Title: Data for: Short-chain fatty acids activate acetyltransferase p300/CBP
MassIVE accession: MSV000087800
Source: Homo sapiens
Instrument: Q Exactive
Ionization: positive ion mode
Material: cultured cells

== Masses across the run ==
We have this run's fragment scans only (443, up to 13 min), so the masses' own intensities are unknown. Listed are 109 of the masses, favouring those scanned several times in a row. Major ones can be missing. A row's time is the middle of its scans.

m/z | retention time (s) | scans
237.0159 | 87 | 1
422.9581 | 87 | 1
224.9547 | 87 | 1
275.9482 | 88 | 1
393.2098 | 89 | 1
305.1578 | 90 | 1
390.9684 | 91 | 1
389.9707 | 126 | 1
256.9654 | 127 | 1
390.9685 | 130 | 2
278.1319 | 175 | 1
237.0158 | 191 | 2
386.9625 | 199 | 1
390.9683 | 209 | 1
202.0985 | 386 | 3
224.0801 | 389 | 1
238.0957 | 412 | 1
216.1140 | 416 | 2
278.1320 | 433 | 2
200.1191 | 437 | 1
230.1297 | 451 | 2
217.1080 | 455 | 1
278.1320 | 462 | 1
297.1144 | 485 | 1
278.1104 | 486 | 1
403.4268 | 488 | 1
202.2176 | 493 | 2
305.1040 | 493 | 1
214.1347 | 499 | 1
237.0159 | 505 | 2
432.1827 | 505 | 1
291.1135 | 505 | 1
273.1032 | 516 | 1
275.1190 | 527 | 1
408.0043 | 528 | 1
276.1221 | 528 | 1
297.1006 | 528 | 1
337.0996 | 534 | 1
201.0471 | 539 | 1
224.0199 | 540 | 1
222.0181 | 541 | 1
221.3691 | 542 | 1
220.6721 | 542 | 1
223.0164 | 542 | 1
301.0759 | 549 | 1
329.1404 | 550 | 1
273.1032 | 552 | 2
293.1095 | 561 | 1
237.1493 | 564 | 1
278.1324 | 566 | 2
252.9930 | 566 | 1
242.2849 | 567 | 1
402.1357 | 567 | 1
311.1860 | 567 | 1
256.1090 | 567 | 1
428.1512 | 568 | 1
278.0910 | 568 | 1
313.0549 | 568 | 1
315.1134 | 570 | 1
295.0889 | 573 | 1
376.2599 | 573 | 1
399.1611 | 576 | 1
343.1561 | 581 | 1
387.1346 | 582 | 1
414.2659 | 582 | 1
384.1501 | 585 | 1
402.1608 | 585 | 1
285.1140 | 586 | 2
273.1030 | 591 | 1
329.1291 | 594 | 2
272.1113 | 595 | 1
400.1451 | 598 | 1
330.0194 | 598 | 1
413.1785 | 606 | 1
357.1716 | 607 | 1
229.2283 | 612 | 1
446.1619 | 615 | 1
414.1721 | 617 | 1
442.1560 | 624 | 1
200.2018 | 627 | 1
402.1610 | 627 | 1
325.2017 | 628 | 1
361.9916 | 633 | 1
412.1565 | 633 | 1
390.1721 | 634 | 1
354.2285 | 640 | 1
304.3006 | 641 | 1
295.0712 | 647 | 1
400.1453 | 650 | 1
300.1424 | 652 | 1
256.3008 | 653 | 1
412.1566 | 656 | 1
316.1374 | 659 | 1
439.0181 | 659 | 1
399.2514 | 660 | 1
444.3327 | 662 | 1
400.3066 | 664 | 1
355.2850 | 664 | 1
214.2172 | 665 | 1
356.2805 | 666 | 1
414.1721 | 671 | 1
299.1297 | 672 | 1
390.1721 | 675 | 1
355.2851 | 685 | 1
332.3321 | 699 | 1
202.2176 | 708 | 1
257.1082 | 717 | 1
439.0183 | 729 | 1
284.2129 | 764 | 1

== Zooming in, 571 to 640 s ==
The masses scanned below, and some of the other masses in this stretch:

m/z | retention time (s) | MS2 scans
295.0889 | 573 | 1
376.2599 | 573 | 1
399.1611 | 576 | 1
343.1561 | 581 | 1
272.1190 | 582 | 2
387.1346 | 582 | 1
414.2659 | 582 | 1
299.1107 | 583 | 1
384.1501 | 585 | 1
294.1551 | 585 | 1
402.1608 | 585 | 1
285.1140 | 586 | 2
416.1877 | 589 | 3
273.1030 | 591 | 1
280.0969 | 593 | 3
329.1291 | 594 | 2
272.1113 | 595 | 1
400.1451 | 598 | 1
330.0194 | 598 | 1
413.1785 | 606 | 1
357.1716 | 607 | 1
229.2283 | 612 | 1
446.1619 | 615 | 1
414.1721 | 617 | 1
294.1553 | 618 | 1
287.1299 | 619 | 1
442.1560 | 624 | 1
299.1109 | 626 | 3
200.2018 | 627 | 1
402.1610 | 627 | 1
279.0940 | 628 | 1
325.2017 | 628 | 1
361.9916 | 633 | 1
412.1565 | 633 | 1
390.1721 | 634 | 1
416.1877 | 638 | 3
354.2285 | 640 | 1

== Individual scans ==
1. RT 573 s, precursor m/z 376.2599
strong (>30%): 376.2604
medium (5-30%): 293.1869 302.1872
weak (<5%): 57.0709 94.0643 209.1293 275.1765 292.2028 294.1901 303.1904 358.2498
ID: [M+H]+ of C21H33N3O3, probably CC(C)(C)C(=O)Nc1cc(NC(=O)C(C)(C)C)cc(NC(=O)C(C)(C)C)c1. Class: Benzene and substituted derivatives.
Ranked candidates for C21H33N3O3 [M+H]+:
  CC(C)(C)C(=O)Nc1cc(NC(=O)C(C)(C)C)cc(NC(=O)C(C)(C)C)c1, p=76%
  not listed, p=24%
Peak formulas, by exact mass:
  376.2604 = C21H34N3O3+ precursor
  358.2498 = C21H32N3O2+ (loss of H2O)
  302.1872 = C17H24N3O2+ (loss of C4H10O)
  293.1869 = C16H25N2O3+ (loss of C5H9N)
  292.2028 = C16H26N3O2+ (loss of C5H8O)
  275.1765 = C16H23N2O2+ (loss of C5H11NO)
  209.1293 = C11H17N2O2+ (loss of C10H17NO)
  57.0709 = C4H9+

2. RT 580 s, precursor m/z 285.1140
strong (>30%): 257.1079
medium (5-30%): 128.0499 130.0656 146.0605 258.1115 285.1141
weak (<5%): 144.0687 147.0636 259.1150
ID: Ion formula probably C18H13N4+.

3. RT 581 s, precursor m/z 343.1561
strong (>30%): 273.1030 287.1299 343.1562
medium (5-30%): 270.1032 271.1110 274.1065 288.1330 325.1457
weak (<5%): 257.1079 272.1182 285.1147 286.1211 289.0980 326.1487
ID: Candidate ion formulas, none certain: C21H19N4O+ 0.17; C18H25ClN2NaO+ 0.14. Precursor loses H2O to 325.1457.

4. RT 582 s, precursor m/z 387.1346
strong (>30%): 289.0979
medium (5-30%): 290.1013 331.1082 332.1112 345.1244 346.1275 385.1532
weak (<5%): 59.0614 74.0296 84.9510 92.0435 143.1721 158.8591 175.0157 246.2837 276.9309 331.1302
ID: Candidate ion formulas, none certain: C14H29O8P2+ 0.35; C15H23N4O6S+ 0.11. Precursor loses C2H2O to 345.1244.

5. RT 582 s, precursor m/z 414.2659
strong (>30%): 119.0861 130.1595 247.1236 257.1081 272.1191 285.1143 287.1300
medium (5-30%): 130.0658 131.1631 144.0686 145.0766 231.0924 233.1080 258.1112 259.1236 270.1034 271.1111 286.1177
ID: By mass alone: 145.0766 C9H9N2+, 130.1595 C8H20N+, 130.0658 C9H8N+, 119.0861 C9H11+. Commonly read as 130.0658 (indole methylene), though other structures fit.

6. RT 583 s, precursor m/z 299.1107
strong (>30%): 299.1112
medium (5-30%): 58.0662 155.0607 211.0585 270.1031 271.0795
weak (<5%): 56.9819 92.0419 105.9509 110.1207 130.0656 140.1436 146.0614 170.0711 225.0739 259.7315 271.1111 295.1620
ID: The ion is C12H20NaO7+.

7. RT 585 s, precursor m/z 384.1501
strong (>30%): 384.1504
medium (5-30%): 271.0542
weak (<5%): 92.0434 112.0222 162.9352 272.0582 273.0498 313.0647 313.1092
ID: Unknown.

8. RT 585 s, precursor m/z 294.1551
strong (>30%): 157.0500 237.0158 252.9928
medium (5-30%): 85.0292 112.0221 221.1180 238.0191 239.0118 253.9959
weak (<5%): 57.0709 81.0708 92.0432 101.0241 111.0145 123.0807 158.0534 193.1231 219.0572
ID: The ion is C12H24NO7+. A better scan would help confirm this. Much of the strong signal is not assigned to this ion.

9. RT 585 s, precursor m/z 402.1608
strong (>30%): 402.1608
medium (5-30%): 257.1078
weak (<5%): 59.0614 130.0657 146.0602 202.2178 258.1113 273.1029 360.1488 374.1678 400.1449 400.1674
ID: By mass alone: 146.0602 C9H8NO+, 130.0657 C9H8N+.

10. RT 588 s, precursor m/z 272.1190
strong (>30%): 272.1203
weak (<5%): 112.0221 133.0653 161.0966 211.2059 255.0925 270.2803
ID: The ion is C18H14N3+. A better scan would help confirm this.

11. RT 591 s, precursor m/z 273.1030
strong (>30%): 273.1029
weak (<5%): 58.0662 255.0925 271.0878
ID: C18H13N2O+; most likely C18H12N2O as [M+H]+. No structure assigned.

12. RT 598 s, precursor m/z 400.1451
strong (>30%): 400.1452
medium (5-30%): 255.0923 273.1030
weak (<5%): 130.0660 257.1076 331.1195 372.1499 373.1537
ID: Precursor loses CO to 372.1499. By mass alone: 130.0660 C9H8N+.

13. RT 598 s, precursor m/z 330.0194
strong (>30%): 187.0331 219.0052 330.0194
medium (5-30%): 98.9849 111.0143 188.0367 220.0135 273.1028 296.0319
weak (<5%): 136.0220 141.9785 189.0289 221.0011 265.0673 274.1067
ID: Ion formula probably C15H12N3S3+.
Peak formulas, by exact mass:
  330.0194 = C15H12N3S3+ precursor
  296.0319 = C15H10N3S2+ (loss of H2S)
  220.0135 = C10H8N2S2+•
  219.0052 = C10H7N2S2+ (loss of C5H5NS)
  187.0331 = C10H7N2S+ (loss of C5H5NS2)

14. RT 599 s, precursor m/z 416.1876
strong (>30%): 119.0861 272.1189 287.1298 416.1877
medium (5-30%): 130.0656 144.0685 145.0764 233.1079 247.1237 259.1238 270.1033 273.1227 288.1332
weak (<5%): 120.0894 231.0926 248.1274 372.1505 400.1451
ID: By mass alone: 145.0764 C9H9N2+, 130.0656 C9H8N+, 119.0861 C9H11+. Commonly read as 130.0656 (indole methylene), though other structures fit.

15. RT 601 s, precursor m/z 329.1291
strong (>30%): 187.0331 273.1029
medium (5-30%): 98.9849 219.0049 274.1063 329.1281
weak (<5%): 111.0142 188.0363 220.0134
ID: Candidate ion formulas, none certain: C13H21N4O4S+ 0.08.

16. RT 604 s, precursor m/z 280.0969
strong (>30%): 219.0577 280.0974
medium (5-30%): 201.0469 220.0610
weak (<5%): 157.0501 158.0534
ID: Ion formula probably C18H16OP+. What was isolated is the M+1 isotope of that ion.

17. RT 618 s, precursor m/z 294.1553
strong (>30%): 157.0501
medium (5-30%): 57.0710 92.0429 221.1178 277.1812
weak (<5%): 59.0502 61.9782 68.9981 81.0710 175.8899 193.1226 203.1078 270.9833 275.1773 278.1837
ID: Tentatively Triethyl citrate, CCOC(=O)CC(O)(CC(=O)OCC)C(=O)OCC (C12H20O7, [M+NH4]+). Class: Carboxylic acids and derivatives.
Ranked candidates for C12H20O7 [M+NH4]+:
  Triethyl citrate, CCOC(=O)CC(O)(CC(=O)OCC)C(=O)OCC, p=67%
  not listed, p=33%
Peak formulas, by exact mass:
  81.0710 = C6H9+
  57.0710 = C4H9+

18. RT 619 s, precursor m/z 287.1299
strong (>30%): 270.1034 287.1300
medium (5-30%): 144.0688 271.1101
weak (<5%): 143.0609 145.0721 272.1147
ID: Ion formula probably C18H15N4+.
Ranked candidates for C18H14N4 [M+H]+:
  Nc1ccc(-c2ccc(N)c3cccnc23)c2ncccc12 (in silico), p=11%
  not listed, p=89%
Peak formulas, by exact mass:
  287.1300 = C18H15N4+ precursor
  270.1034 = C18H12N3+ (loss of NH3)
  144.0688 = C9H8N2+•

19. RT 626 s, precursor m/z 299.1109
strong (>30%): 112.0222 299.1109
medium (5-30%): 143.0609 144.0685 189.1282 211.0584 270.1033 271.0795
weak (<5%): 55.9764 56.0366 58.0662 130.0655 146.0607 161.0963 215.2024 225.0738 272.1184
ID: Ion formula probably C12H20NaO7+.

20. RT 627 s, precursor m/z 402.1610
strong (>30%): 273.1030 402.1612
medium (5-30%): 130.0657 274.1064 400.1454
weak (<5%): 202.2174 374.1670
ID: Candidate ion formulas, none certain: C27H20N3O+ 0.41. By mass alone: 130.0657 C9H8N+.

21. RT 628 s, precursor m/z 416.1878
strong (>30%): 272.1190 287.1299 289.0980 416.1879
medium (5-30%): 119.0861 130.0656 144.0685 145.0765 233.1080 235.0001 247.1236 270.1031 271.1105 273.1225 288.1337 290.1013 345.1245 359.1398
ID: By mass alone: 145.0765 C9H9N2+, 130.0656 C9H8N+, 119.0861 C9H11+. Commonly read as 130.0656 (indole methylene), though other structures fit.

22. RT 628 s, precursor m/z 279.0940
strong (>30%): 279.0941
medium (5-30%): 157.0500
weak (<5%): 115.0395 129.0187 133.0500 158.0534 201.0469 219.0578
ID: Ion formula probably C18H16OP+.

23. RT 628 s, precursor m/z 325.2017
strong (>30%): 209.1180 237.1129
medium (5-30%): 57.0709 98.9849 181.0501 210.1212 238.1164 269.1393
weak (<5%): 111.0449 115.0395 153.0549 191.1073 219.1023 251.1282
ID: C18H29O5+; most likely C18H28O5 as [M+H]+. No structure assigned.
Peak formulas, by exact mass:
  269.1393 = C14H21O5+ (loss of C4H8)
  237.1129 = C13H17O4+ (loss of C5H12O)
  209.1180 = C12H17O3+ (loss of C6H12O2)
  181.0501 = C9H9O4+ (loss of C9H20O)
  57.0709 = C4H9+

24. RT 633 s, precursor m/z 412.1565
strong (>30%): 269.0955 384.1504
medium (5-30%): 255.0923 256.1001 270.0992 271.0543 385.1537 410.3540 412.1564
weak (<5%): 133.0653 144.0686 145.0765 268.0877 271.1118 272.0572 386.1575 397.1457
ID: Candidate ion formulas, none certain: C20H28Cl2N3O2+ 0.19.

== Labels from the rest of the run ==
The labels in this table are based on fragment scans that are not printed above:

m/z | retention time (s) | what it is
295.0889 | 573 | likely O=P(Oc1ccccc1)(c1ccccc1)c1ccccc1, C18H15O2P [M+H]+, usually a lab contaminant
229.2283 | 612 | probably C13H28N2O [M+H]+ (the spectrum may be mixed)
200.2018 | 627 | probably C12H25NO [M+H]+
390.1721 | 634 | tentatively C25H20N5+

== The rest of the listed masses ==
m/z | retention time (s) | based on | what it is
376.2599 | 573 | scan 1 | likely CC(C)(C)C(=O)Nc1cc(NC(=O)C(C)(C)C)cc(NC(=O)C(C)(C)C)c1, C21H33N3O3 [M+H]+, usually a lab contaminant
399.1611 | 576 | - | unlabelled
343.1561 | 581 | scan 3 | unlabelled
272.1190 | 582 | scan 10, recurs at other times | probably C18H14N3+ (perhaps background, or a peak's tail)
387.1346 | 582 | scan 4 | unlabelled
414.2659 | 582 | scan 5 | unlabelled
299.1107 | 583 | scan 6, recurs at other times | probably C12H20NaO7+ (perhaps background, or a peak's tail)
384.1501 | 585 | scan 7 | unlabelled
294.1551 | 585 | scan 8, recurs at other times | probably C12H24NO7+ (the spectrum may be mixed) (perhaps background, or a peak's tail)
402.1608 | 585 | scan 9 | unlabelled
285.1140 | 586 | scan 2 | tentatively C18H13N4+
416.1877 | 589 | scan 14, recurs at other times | unlabelled (perhaps background, or a peak's tail)
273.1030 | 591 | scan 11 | probably C18H12N2O [M+H]+
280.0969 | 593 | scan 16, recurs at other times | perhaps an isotope peak of C18H16OP+ (perhaps background, or a peak's tail)
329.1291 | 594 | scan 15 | unlabelled
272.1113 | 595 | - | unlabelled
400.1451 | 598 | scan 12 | unlabelled
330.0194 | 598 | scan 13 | tentatively C15H12N3S3+
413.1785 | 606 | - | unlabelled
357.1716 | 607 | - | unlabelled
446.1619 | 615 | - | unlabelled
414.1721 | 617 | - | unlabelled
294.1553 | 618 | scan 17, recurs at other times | tentatively Triethyl citrate, C12H20O7 [M+NH4]+, usually a lab contaminant (perhaps background, or a peak's tail)
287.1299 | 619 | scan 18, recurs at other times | tentatively C18H15N4+ (perhaps background, or a peak's tail)
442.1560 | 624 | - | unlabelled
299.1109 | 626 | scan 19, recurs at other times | tentatively C12H20NaO7+ (perhaps background, or a peak's tail)
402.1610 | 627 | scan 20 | unlabelled
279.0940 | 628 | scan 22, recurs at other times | tentatively C18H16OP+ (perhaps background, or a peak's tail)
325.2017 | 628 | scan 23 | probably C18H28O5 [M+H]+
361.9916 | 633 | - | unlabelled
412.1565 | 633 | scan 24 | unlabelled
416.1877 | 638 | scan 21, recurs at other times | unlabelled (perhaps background, or a peak's tail)
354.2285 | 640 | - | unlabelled